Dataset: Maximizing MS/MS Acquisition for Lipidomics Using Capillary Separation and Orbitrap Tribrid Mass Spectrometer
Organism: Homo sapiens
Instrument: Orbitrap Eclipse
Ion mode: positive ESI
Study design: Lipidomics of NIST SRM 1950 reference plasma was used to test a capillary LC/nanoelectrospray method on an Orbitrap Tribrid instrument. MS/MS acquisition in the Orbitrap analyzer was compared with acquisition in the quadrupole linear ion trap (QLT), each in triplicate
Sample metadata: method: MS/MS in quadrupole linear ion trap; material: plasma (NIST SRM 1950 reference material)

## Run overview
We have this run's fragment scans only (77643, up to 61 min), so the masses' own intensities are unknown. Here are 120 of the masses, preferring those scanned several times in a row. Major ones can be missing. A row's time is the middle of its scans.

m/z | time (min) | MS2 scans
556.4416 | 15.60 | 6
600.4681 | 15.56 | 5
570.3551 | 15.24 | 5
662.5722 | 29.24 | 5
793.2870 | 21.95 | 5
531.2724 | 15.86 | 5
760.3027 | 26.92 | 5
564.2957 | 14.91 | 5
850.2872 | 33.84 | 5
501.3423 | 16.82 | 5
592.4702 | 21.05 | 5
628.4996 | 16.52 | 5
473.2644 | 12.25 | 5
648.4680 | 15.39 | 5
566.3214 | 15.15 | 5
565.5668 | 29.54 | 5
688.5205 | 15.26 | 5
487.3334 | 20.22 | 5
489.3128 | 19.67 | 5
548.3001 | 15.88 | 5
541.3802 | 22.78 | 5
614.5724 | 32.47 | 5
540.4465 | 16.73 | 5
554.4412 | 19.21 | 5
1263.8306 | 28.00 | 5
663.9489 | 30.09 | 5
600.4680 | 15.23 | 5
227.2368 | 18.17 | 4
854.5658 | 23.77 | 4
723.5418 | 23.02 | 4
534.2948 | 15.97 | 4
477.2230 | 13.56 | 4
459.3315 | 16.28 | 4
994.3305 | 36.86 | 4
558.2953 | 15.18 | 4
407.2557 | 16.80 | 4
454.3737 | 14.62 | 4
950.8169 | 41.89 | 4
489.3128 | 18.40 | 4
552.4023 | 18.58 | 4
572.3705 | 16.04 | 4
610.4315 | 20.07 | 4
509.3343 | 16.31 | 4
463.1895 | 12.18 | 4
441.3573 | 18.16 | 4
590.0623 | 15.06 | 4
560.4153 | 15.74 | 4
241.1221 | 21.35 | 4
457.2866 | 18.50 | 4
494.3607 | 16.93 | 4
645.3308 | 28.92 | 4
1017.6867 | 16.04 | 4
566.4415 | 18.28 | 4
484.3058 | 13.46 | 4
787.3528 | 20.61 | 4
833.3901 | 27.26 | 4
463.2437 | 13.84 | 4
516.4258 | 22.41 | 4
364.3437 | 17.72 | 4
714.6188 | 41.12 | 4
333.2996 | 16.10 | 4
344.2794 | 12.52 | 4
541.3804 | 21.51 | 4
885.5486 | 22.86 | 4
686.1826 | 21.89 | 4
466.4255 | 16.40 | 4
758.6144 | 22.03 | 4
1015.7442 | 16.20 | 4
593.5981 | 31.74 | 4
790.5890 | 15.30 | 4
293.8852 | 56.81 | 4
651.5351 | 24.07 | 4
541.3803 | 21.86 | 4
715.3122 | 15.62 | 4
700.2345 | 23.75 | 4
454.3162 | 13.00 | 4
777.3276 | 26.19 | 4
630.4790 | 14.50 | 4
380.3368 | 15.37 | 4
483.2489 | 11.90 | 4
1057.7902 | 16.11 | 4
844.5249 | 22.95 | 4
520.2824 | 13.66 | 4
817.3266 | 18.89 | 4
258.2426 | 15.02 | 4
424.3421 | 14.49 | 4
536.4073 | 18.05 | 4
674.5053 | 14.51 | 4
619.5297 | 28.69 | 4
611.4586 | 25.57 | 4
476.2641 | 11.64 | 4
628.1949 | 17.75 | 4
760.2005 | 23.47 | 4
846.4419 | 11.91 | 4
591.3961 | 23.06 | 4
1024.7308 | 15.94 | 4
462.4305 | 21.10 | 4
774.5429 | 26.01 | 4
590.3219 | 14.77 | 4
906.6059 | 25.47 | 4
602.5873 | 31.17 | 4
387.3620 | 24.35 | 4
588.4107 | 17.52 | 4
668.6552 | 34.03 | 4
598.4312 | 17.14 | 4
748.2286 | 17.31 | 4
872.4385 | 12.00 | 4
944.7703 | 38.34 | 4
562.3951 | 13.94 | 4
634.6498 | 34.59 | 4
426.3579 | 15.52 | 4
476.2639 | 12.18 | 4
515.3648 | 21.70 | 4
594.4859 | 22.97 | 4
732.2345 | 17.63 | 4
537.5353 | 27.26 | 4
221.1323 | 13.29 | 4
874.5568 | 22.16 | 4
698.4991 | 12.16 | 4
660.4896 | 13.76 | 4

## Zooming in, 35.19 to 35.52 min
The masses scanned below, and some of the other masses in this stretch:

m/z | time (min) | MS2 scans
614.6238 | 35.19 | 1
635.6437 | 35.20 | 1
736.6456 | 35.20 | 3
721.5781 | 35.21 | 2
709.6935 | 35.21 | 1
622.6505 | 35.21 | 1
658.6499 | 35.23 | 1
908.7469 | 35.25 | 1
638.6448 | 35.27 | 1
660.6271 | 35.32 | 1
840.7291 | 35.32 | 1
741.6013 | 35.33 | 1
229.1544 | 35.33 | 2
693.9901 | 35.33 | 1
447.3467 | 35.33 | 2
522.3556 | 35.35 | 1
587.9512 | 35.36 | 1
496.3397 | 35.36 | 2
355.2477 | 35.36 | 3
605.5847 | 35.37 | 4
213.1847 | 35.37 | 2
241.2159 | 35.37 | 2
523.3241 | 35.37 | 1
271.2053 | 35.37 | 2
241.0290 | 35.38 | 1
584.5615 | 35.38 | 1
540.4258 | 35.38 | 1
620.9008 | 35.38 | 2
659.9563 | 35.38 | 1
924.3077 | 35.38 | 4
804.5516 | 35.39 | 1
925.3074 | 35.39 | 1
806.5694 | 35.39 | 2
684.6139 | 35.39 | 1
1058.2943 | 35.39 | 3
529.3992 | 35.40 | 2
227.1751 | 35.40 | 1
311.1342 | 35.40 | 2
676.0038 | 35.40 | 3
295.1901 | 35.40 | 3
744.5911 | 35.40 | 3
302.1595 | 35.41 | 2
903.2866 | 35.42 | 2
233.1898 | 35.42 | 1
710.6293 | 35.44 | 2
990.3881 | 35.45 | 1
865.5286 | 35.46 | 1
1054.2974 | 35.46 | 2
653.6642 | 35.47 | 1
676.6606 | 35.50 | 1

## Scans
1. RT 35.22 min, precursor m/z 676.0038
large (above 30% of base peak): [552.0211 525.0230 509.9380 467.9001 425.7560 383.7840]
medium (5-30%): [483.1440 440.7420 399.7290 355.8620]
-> Likely inorganic or metal-containing ion. Confidence 0.65.

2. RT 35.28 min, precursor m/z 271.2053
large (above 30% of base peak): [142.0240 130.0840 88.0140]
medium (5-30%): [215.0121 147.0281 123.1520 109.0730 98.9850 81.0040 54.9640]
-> Not annotated.

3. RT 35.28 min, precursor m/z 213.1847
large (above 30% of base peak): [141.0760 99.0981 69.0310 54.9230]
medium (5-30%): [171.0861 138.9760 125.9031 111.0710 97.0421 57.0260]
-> Unassigned.

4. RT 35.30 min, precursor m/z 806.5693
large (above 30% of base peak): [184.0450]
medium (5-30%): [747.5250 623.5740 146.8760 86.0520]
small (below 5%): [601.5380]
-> Best ion formula, uncertain: C46H81NO8P+.

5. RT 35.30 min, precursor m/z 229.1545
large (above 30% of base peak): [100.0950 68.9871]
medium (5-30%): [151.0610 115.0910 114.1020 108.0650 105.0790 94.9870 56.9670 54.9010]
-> Best ion formula, uncertain: C11H21N2O3+. This scan alone may not settle the call. Much of the strong signal is not assigned to this ion.

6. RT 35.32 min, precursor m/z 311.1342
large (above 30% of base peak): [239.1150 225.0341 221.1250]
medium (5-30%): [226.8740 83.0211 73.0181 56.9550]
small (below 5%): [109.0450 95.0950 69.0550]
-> Likely siloxane background ion. This scan alone may not settle the call. Confidence 0.93.

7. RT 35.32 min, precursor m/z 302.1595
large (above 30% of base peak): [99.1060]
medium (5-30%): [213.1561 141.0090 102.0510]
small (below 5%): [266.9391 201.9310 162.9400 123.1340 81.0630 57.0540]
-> Ion formula C14H24NO6+; adduct and structure open. This scan alone may not settle the call. Much of the strong signal is not assigned to this ion.

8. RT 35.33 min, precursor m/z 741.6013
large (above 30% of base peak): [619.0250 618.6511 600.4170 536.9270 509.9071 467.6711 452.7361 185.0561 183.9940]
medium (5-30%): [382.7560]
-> Best ion formula, uncertain: C45H82NaO6+. Another ion of the same compound would help confirm this.

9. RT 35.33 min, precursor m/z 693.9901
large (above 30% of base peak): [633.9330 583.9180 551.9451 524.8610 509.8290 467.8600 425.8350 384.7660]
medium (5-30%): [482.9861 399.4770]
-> Likely inorganic or metal-containing ion. Confidence 0.65.

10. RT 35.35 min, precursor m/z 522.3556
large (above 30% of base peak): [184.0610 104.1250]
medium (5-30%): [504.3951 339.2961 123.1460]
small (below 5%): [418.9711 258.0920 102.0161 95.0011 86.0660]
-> Ion formula C26H53NO7P+; adduct and structure open. This scan alone may not settle the call.

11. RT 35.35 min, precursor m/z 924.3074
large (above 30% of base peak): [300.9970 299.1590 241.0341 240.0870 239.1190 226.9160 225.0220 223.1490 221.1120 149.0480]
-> Likely siloxane background ion. This scan alone may not settle the call. Confidence 0.93.

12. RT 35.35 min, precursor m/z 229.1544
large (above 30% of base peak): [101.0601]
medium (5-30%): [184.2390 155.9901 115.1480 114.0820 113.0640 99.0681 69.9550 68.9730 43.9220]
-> Best ion formula, uncertain: C11H21N2O3+. This scan alone may not settle the call. Much of the strong signal is not assigned to this ion.

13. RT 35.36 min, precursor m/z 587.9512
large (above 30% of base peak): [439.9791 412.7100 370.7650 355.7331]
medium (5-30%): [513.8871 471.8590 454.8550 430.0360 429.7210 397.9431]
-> Likely inorganic or metal-containing ion. Confidence 0.65.

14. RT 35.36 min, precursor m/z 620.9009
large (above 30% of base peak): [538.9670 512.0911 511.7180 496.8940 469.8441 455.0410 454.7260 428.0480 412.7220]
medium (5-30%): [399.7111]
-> Likely inorganic or metal-containing ion. Confidence 0.65.

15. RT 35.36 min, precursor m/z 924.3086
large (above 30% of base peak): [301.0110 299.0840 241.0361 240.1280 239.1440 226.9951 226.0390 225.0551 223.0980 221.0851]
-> Likely siloxane background ion. This scan alone may not settle the call. Confidence 0.93.

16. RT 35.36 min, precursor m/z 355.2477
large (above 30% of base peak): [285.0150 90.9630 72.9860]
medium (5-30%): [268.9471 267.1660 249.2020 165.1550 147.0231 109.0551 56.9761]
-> Likely siloxane background ion. This scan alone may not settle the call. Confidence 0.93.

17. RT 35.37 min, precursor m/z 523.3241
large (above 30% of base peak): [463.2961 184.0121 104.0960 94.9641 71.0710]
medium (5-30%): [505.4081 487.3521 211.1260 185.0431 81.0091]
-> Best ion formula, uncertain: C27H48NaO8+.

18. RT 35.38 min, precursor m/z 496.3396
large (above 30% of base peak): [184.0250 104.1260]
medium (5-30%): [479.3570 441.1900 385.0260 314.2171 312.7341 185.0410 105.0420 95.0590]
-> Ion formula C24H51NO7P+; adduct and structure open. This scan alone may not settle the call. Much of the strong signal is not assigned to this ion.

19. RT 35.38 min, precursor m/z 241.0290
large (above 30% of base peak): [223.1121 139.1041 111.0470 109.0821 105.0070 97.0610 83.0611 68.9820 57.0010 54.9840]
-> Unassigned.

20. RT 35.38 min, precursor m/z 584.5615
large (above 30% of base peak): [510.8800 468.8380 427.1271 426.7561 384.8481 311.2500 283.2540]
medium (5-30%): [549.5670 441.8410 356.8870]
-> Best ion formula, uncertain: C36H74NO4+. Much of the strong signal is not assigned to this ion.

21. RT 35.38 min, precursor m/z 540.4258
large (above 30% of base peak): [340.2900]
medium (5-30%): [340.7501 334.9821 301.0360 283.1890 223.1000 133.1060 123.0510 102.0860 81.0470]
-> Best ion formula, uncertain: C31H58NO6+. Much of the strong signal is not assigned to this ion.

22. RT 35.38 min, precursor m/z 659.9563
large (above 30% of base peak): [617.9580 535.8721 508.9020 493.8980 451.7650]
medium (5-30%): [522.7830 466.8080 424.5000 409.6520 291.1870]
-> Likely inorganic or metal-containing ion. Confidence 0.65.

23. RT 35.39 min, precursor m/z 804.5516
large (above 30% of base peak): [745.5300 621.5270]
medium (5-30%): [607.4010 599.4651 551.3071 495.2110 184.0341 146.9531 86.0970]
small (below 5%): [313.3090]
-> Ion formula C44H80NNaO8P+; adduct and structure open. This scan alone may not settle the call.

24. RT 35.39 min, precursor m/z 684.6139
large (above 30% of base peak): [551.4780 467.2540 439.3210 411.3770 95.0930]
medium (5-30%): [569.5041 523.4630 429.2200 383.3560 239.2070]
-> Best ion formula, uncertain: C41H82NO6+. Much of the strong signal is not assigned to this ion.

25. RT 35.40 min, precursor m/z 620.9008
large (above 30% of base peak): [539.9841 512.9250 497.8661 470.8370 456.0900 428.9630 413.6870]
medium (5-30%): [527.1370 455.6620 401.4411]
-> Likely inorganic or metal-containing ion. Confidence 0.65.

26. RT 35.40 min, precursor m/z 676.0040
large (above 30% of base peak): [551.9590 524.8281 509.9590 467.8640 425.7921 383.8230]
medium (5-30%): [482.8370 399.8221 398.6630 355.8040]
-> Likely inorganic or metal-containing ion. Confidence 0.65.

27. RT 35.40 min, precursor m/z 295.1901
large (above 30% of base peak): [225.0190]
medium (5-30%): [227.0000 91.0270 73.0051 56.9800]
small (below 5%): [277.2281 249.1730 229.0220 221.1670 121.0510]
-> Likely siloxane background ion. This scan alone may not settle the call. Confidence 0.93.

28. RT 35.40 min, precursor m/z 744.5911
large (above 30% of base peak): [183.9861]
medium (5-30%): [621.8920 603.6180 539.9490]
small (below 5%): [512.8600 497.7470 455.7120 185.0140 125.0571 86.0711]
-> Best ion formula, uncertain: C42H83NO7P+. This scan alone may not settle the call.

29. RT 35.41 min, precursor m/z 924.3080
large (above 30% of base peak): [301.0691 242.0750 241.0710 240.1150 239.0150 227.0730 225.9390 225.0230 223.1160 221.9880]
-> Likely siloxane background ion. This scan alone may not settle the call. Confidence 0.93.

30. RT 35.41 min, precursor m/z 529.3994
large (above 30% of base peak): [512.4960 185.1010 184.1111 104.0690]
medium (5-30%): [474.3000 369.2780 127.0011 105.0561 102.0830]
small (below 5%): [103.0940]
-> Best ion formula, uncertain: C32H53N2O4+. Much of the strong signal is not assigned to this ion.

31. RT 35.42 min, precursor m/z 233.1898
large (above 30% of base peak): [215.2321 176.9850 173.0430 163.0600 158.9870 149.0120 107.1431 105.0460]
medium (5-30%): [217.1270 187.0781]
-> No annotation.

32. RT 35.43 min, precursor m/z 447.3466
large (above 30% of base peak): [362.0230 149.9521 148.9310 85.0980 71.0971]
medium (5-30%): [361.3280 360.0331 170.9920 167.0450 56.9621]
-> Best ion formula, uncertain: C28H47O4+. Much of the strong signal is not assigned to this ion.

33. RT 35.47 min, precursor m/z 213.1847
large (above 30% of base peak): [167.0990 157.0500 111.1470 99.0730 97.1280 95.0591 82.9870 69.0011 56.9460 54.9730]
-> Best ion formula, uncertain: C13H25O2+. Much of the strong signal is not assigned to this ion.

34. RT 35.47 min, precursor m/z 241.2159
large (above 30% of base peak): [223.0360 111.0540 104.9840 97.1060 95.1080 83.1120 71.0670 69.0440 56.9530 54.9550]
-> Unassigned.

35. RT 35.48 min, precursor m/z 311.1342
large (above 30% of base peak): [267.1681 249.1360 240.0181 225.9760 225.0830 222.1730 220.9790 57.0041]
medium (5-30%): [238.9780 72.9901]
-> Likely siloxane background ion. This scan alone may not settle the call. Confidence 0.93.

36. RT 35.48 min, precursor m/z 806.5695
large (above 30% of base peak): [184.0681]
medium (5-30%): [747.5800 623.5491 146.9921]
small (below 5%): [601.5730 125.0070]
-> Ion formula C46H81NO8P+; adduct and structure open. Much of the strong signal is not assigned to this ion.

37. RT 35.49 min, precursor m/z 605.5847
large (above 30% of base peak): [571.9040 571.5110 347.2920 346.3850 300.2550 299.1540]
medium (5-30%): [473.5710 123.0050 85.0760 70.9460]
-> No confident match or formula.

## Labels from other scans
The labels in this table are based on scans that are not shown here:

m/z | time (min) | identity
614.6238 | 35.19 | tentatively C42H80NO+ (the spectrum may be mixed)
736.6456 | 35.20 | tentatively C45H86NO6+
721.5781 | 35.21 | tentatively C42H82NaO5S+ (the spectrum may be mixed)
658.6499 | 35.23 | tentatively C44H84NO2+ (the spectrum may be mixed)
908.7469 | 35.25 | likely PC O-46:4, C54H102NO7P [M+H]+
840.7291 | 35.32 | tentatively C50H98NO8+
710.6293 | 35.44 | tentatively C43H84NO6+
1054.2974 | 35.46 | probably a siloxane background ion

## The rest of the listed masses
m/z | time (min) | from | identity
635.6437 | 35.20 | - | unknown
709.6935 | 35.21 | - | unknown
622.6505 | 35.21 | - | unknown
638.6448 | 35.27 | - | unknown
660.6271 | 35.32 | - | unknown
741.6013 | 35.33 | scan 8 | tentatively C45H82NaO6+
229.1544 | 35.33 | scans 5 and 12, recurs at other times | tentatively C11H21N2O3+ (the spectrum may be mixed) (perhaps background, or a peak's tail)
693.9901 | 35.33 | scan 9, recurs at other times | probably an inorganic or metal-containing ion (perhaps background, or a peak's tail)
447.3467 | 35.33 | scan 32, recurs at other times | tentatively C28H47O4+ (the spectrum may be mixed) (perhaps background, or a peak's tail)
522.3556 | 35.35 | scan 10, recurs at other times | probably C26H53NO7P+ (perhaps background, or a peak's tail)
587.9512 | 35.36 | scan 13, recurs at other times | probably an inorganic or metal-containing ion (perhaps background, or a peak's tail)
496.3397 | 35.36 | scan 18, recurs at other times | probably C24H51NO7P+ (the spectrum may be mixed) (perhaps background, or a peak's tail)
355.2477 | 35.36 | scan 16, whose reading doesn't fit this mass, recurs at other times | unknown (perhaps background, or a peak's tail)
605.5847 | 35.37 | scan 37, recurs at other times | unknown (perhaps background, or a peak's tail)
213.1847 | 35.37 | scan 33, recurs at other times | tentatively C13H25O2+ (the spectrum may be mixed) (perhaps background, or a peak's tail)
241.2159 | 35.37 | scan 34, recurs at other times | unknown (perhaps background, or a peak's tail)
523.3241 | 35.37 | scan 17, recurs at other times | tentatively C27H48NaO8+ (perhaps background, or a peak's tail)
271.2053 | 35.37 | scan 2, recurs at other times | unknown (perhaps background, or a peak's tail)
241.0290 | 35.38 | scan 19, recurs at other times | unknown (perhaps background, or a peak's tail)
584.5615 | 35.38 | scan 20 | tentatively C36H74NO4+ (the spectrum may be mixed)
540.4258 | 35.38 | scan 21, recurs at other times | tentatively C31H58NO6+ (the spectrum may be mixed) (perhaps background, or a peak's tail)
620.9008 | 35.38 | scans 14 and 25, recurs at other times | probably an inorganic or metal-containing ion (perhaps background, or a peak's tail)
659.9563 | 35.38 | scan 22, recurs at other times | probably an inorganic or metal-containing ion (perhaps background, or a peak's tail)
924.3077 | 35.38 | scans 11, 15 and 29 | probably a siloxane background ion
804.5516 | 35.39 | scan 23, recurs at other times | probably C44H80NNaO8P+ (perhaps background, or a peak's tail)
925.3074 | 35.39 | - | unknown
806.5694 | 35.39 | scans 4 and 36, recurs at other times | tentatively C46H81NO8P+ (perhaps background, or a peak's tail)
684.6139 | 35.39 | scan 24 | tentatively C41H82NO6+ (the spectrum may be mixed)
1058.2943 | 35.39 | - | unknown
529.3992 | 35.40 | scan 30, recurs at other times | tentatively C32H53N2O4+ (the spectrum may be mixed) (perhaps background, or a peak's tail)
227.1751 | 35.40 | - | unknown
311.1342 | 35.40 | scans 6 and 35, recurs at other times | probably a siloxane background ion (perhaps background, or a peak's tail)
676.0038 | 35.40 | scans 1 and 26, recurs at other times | probably an inorganic or metal-containing ion (perhaps background, or a peak's tail)
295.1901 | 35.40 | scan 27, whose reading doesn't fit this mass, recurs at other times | unknown (perhaps background, or a peak's tail)
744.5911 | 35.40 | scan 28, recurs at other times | tentatively C42H83NO7P+ (perhaps background, or a peak's tail)
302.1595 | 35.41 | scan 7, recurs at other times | probably C14H24NO6+ (the spectrum may be mixed) (perhaps background, or a peak's tail)
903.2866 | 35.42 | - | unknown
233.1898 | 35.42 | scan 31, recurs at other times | unknown (perhaps background, or a peak's tail)
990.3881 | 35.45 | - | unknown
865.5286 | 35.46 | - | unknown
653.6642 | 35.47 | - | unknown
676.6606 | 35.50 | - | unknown